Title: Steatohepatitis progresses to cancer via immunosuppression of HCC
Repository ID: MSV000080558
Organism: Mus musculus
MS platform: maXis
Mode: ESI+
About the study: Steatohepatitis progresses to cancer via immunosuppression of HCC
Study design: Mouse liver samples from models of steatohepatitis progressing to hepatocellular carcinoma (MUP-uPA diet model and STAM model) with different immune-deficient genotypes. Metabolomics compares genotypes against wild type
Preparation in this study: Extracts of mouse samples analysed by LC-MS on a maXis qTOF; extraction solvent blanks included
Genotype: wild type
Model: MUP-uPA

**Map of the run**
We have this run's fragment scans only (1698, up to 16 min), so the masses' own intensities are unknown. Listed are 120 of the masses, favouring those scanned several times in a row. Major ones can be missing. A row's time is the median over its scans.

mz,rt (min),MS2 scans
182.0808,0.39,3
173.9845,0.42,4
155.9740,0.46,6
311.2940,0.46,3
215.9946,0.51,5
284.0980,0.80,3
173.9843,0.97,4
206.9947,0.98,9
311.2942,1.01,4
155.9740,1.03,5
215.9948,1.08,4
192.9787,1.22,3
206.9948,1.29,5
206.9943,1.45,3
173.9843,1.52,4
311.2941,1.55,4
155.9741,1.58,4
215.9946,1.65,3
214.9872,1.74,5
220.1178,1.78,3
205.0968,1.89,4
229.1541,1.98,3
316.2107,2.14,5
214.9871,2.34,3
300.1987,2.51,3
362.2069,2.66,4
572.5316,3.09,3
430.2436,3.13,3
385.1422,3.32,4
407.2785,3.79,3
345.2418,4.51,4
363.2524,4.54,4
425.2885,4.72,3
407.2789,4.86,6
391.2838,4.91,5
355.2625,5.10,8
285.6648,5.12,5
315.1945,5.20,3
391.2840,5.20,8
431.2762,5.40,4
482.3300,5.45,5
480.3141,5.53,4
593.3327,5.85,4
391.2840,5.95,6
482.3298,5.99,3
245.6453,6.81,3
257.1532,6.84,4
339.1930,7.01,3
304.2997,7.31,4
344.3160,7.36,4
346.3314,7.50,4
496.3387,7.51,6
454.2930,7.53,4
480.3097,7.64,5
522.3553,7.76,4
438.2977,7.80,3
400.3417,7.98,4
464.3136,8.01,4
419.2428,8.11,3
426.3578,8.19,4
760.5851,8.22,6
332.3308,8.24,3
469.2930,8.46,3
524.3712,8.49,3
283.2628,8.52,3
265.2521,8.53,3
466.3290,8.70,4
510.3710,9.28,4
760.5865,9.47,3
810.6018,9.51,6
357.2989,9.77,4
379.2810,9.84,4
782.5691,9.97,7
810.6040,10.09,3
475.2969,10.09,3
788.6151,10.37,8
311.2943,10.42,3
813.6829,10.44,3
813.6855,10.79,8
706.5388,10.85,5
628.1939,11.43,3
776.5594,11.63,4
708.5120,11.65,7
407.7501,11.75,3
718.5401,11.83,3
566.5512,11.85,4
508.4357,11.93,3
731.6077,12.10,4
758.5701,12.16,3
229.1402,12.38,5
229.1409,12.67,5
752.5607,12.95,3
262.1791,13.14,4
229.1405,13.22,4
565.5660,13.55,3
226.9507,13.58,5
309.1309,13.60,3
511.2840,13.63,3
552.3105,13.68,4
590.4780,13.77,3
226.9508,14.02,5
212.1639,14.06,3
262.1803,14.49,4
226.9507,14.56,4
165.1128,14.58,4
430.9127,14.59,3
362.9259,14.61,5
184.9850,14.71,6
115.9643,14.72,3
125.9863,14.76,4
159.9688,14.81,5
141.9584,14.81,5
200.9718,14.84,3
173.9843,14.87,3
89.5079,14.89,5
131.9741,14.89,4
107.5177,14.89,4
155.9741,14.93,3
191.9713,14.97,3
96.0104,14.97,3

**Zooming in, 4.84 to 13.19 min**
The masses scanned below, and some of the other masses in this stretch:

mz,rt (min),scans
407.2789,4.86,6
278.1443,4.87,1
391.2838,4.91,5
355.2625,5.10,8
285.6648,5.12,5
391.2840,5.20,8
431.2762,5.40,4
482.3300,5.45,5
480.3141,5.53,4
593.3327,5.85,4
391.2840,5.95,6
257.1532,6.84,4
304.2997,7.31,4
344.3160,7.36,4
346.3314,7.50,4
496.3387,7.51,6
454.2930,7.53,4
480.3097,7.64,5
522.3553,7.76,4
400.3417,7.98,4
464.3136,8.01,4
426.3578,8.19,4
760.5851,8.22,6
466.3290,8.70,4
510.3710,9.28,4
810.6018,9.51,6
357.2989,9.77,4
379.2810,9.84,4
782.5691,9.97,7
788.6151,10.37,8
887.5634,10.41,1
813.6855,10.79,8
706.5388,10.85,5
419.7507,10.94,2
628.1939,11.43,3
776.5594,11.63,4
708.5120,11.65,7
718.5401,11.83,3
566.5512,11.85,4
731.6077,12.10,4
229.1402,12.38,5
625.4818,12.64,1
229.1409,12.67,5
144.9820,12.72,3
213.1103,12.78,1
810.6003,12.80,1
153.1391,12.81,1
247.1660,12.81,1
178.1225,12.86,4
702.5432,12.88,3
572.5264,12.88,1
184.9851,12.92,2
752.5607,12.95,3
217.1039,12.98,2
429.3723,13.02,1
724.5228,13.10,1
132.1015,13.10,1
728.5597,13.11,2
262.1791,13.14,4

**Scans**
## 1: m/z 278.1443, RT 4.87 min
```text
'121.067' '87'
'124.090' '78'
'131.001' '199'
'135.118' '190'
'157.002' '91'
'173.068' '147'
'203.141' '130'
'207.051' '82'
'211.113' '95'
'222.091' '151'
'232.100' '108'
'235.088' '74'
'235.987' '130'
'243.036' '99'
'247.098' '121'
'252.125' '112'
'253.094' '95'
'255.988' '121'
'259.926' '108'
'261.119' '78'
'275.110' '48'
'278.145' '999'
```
Precursor loses NH3 to 261.119. Small ions: 135.118 C10H15+.

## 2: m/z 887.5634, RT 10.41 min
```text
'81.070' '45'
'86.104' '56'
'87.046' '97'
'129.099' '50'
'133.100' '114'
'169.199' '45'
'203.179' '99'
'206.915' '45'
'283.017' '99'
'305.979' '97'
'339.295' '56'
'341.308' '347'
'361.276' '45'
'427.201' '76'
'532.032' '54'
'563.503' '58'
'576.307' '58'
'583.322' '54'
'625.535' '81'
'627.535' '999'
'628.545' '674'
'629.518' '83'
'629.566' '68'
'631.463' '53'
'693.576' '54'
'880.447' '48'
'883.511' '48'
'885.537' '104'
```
Likely formula C47H83O13P ([M+H]+, ion C47H84O13P+). Confidence 0.75.
Peak assignments: 631.463 C35H68O7P+; 627.535 C41H71O4+; 583.322 C27H52O11P+; 563.503 C36H67O4+; 427.201 C25H32O4P+; 361.276 C23H37O3+; 341.308 C21H41O3+; 283.017 C15H8O4P+; 203.179 C15H23+; 133.100 C10H13+; 81.070 C6H9+

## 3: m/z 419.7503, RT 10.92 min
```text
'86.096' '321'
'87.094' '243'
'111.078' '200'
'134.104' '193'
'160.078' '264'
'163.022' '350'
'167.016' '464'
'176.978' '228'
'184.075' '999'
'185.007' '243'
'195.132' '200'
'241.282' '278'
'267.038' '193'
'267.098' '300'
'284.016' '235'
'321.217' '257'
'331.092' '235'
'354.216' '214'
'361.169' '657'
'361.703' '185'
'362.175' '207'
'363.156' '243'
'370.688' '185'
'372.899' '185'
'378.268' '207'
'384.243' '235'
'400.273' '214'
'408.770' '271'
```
Small ions: 86.096 C5H12N+.

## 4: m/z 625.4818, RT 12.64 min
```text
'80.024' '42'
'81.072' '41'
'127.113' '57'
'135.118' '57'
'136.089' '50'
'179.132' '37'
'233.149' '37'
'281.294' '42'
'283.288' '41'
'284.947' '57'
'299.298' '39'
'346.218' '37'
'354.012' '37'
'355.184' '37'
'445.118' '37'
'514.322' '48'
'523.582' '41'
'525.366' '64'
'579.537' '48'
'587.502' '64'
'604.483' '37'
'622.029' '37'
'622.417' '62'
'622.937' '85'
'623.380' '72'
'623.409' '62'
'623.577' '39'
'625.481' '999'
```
Tentative composition C40H65O5+. A better scan would help confirm this.

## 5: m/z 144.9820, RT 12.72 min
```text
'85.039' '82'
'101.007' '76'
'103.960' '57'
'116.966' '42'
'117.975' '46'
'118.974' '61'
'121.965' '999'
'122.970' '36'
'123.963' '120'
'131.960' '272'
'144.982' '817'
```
Likely inorganic or metal-containing ion. Confidence 0.80.

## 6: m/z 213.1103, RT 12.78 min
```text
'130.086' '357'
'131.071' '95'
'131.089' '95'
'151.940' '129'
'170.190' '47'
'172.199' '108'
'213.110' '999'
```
Tentative composition C9H18NaO4+. A better scan would help confirm this.

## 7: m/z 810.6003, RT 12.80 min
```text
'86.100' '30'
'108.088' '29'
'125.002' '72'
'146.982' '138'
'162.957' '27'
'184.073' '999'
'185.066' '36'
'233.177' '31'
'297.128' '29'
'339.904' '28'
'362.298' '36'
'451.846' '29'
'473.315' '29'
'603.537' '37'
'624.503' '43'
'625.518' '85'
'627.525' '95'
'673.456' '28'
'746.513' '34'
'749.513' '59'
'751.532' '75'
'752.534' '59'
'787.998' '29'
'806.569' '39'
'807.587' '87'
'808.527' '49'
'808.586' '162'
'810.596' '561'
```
Likely formula C46H84NO8P ([M+H]+, ion C46H85NO8P+). Confidence 0.89.
Peak assignments: 810.596 C46H85NO8P+ (precursor); 751.532 C43H76O8P+ (loss of C3H9N); 184.073 C5H15NO4P+

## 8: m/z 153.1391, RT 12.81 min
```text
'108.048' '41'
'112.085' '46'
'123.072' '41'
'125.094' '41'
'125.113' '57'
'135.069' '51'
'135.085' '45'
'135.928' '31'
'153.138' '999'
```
Tentative composition C9H17N2+. A better scan would help confirm this.

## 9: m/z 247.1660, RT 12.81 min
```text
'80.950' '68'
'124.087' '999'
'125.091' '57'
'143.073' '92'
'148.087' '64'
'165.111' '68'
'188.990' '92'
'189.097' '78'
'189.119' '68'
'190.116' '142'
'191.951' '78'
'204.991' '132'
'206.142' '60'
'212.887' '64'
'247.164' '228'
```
Tentative composition C12H19N6+. A better scan would help confirm this. Confidence 0.90.
Peak assignments: 247.164 C12H19N6+ (precursor); 206.142 C10H16N5+ (loss of C2H3N); 148.087 C8H10N3+ (loss of C4H9N3); 124.087 C6H10N3+

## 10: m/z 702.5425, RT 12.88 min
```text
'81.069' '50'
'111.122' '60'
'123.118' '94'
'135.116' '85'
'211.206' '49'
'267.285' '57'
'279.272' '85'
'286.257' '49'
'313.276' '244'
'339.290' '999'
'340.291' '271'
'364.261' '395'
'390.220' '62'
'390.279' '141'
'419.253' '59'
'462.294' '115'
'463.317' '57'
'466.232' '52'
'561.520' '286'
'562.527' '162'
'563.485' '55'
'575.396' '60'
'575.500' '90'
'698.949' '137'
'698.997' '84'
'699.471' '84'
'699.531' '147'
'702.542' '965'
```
Likely the lipid PE O-34:2 (C39H76NO7P, [M+H]+). Confidence 0.82.
Peak assignments: 702.542 C39H77NO7P+ (precursor); 562.527 C33H73NO3P+; 561.520 C37H69O3+; 463.317 C24H48O6P+; 462.294 C23H45NO6P+; 419.253 C21H40O6P+; 390.279 C20H41NO4P+; 339.290 C21H39O3+; 211.206 C14H27O+; 135.116 C10H15+; 123.118 C9H15+; 81.069 C6H9+

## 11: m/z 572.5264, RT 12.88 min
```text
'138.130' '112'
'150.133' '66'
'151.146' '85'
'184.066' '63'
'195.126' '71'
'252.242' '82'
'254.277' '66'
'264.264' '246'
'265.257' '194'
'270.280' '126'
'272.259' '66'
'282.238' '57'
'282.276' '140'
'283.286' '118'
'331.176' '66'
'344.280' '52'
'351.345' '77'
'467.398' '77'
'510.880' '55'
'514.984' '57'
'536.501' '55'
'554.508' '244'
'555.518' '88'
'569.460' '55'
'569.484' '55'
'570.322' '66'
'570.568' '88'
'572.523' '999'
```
Tentative composition C34H70NO5+.

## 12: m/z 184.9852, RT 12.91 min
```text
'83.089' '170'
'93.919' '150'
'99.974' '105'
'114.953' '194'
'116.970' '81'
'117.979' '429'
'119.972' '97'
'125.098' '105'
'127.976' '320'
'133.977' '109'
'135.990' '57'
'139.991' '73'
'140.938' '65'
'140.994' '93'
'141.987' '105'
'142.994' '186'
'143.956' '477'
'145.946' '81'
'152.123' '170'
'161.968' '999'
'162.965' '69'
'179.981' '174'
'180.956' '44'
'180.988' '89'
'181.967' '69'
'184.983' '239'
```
Likely inorganic or metal-containing ion. Confidence 0.80.

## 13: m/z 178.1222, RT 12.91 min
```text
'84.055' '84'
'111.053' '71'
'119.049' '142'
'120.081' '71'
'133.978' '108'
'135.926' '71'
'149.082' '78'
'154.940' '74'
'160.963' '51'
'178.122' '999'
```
Tentative composition C11H16NO+. A better scan would help confirm this.

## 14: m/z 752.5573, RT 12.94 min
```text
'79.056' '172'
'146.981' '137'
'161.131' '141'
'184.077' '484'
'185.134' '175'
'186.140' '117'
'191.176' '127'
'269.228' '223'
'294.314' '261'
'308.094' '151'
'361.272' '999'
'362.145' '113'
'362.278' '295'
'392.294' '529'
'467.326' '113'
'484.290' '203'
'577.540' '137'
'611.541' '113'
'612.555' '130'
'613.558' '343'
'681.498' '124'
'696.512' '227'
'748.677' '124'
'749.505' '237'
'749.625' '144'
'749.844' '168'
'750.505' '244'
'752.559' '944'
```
Tentative composition C43H79NO7P+. Confidence 0.79. Likely class: Glycerophospholipids.
Peak assignments: 752.559 C43H79NO7P+ (precursor); 681.498 C43H70O4P+; 613.558 C41H73O3+; 611.541 C41H71O3+; 467.326 C27H48O4P+; 362.278 C19H41NO3P+; 361.272 C23H37O3+; 294.314 C20H40N+; 269.228 C20H29+; 184.077 C12H10NO+; 161.131 C12H17+; 79.056 C6H7+

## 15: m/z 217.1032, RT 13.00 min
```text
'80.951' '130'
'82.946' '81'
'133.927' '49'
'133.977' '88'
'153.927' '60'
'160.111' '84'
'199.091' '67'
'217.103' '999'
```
Likely inorganic or metal-containing ion. A better scan would help confirm this. Confidence 0.77.

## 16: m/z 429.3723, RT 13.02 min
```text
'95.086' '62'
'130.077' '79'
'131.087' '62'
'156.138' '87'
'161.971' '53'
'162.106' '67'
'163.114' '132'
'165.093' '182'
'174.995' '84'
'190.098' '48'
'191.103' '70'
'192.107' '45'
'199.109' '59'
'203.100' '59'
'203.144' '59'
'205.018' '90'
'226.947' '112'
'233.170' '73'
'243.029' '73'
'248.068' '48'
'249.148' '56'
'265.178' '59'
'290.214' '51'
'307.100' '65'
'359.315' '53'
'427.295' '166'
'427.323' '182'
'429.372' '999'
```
Ion formula C29H49O2+; adduct and structure open. A better scan would help confirm this.

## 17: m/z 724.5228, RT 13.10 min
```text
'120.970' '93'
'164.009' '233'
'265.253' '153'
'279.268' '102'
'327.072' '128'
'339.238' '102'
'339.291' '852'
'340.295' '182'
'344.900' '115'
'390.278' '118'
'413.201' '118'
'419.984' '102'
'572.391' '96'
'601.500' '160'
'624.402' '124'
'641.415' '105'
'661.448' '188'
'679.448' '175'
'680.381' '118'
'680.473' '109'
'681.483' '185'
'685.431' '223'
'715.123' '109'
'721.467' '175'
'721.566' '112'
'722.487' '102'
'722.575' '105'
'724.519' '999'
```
Tentative composition C41H75NO7P+. A better scan would help confirm this.

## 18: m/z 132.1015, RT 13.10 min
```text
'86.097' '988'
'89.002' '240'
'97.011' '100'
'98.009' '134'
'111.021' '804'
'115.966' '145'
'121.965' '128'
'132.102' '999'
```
Ion formula C6H14NO2+; adduct and structure open. A better scan would help confirm this.

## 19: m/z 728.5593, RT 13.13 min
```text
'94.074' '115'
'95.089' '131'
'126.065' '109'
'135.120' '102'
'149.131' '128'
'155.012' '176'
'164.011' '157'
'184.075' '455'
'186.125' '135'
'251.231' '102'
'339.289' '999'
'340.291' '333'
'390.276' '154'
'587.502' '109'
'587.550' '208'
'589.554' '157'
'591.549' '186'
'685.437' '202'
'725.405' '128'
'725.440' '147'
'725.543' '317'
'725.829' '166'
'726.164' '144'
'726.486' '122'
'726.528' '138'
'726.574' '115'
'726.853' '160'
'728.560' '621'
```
Tentative composition C41H79NO7P+. Confidence 0.75.
Peak assignments: 728.560 C41H79NO7P+ (precursor); 591.549 C35H76O4P+; 589.554 C39H73O3+; 587.550 C36H76O3P+; 587.502 C38H67O4+; 339.289 C21H39O3+; 164.011 C4H7NO4P+; 149.131 C11H17+

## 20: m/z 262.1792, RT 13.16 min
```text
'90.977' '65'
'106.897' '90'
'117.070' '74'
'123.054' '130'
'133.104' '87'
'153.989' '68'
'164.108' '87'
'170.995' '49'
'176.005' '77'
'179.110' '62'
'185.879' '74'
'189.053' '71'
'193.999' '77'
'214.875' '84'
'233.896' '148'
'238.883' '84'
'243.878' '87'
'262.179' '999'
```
Ion formula C16H24NO2+; adduct and structure open. A better scan would help confirm this.

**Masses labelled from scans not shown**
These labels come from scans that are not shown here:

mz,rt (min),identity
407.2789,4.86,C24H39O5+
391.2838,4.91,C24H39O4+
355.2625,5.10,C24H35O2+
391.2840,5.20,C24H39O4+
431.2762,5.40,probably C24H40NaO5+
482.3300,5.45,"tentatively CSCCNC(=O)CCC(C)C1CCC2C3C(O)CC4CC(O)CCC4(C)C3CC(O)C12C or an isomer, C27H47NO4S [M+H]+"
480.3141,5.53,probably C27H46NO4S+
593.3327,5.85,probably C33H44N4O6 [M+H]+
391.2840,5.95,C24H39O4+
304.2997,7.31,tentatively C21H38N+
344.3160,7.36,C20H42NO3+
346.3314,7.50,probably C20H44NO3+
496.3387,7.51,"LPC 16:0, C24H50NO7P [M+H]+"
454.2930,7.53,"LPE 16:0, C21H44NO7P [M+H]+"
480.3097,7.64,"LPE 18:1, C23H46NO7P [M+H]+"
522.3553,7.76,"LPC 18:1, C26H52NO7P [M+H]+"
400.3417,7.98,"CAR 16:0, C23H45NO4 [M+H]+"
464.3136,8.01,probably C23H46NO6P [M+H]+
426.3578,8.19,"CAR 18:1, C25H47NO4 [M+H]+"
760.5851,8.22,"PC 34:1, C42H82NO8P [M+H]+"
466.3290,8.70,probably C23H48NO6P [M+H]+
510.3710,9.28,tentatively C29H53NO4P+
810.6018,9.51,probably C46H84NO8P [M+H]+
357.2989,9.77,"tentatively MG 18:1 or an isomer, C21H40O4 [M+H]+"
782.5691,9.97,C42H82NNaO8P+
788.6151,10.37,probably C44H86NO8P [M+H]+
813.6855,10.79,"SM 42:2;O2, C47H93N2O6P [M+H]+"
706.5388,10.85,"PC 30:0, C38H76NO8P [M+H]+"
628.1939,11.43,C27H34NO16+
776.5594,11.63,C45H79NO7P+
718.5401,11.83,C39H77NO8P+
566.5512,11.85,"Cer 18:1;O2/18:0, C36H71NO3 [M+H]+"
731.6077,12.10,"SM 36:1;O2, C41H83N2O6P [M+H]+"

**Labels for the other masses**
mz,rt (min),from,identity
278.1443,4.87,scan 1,unlabelled
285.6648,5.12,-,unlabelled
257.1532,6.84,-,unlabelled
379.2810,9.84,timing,probably [M+Na]+ of the molecule that gives 357.2989 (tentatively MG 18:1 or an isomer)
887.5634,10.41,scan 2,probably C47H83O13P [M+H]+
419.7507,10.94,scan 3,unlabelled
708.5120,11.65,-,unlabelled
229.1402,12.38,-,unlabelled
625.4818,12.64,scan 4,tentatively C40H65O5+
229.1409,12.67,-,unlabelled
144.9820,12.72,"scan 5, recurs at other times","probably an inorganic or metal-containing ion (perhaps background, or a peak's tail)"
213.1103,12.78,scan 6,tentatively C9H18NaO4+
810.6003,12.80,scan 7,probably C46H84NO8P [M+H]+
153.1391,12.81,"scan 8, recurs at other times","tentatively C9H17N2+ (perhaps background, or a peak's tail)"
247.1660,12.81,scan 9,tentatively C12H19N6+
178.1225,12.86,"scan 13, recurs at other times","tentatively C11H16NO+ (perhaps background, or a peak's tail)"
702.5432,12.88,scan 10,"likely PE O-34:2, C39H76NO7P [M+H]+"
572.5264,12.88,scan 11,tentatively C34H70NO5+
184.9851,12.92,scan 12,probably an inorganic or metal-containing ion
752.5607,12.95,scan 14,tentatively C43H79NO7P+
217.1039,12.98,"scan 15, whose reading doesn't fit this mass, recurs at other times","unlabelled (perhaps background, or a peak's tail)"
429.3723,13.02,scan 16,probably C29H49O2+
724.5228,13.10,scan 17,tentatively C41H75NO7P+
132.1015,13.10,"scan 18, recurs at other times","probably C6H14NO2+ (perhaps background, or a peak's tail)"
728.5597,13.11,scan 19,tentatively C41H79NO7P+
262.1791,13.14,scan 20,probably C16H24NO2+

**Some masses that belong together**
- At 9.77 min, 2 masses probably come from one molecule, tentatively MG 18:1 or an isomer (C21H40O4): 357.2989 [M+H]+ and 379.2810 [M+Na]+.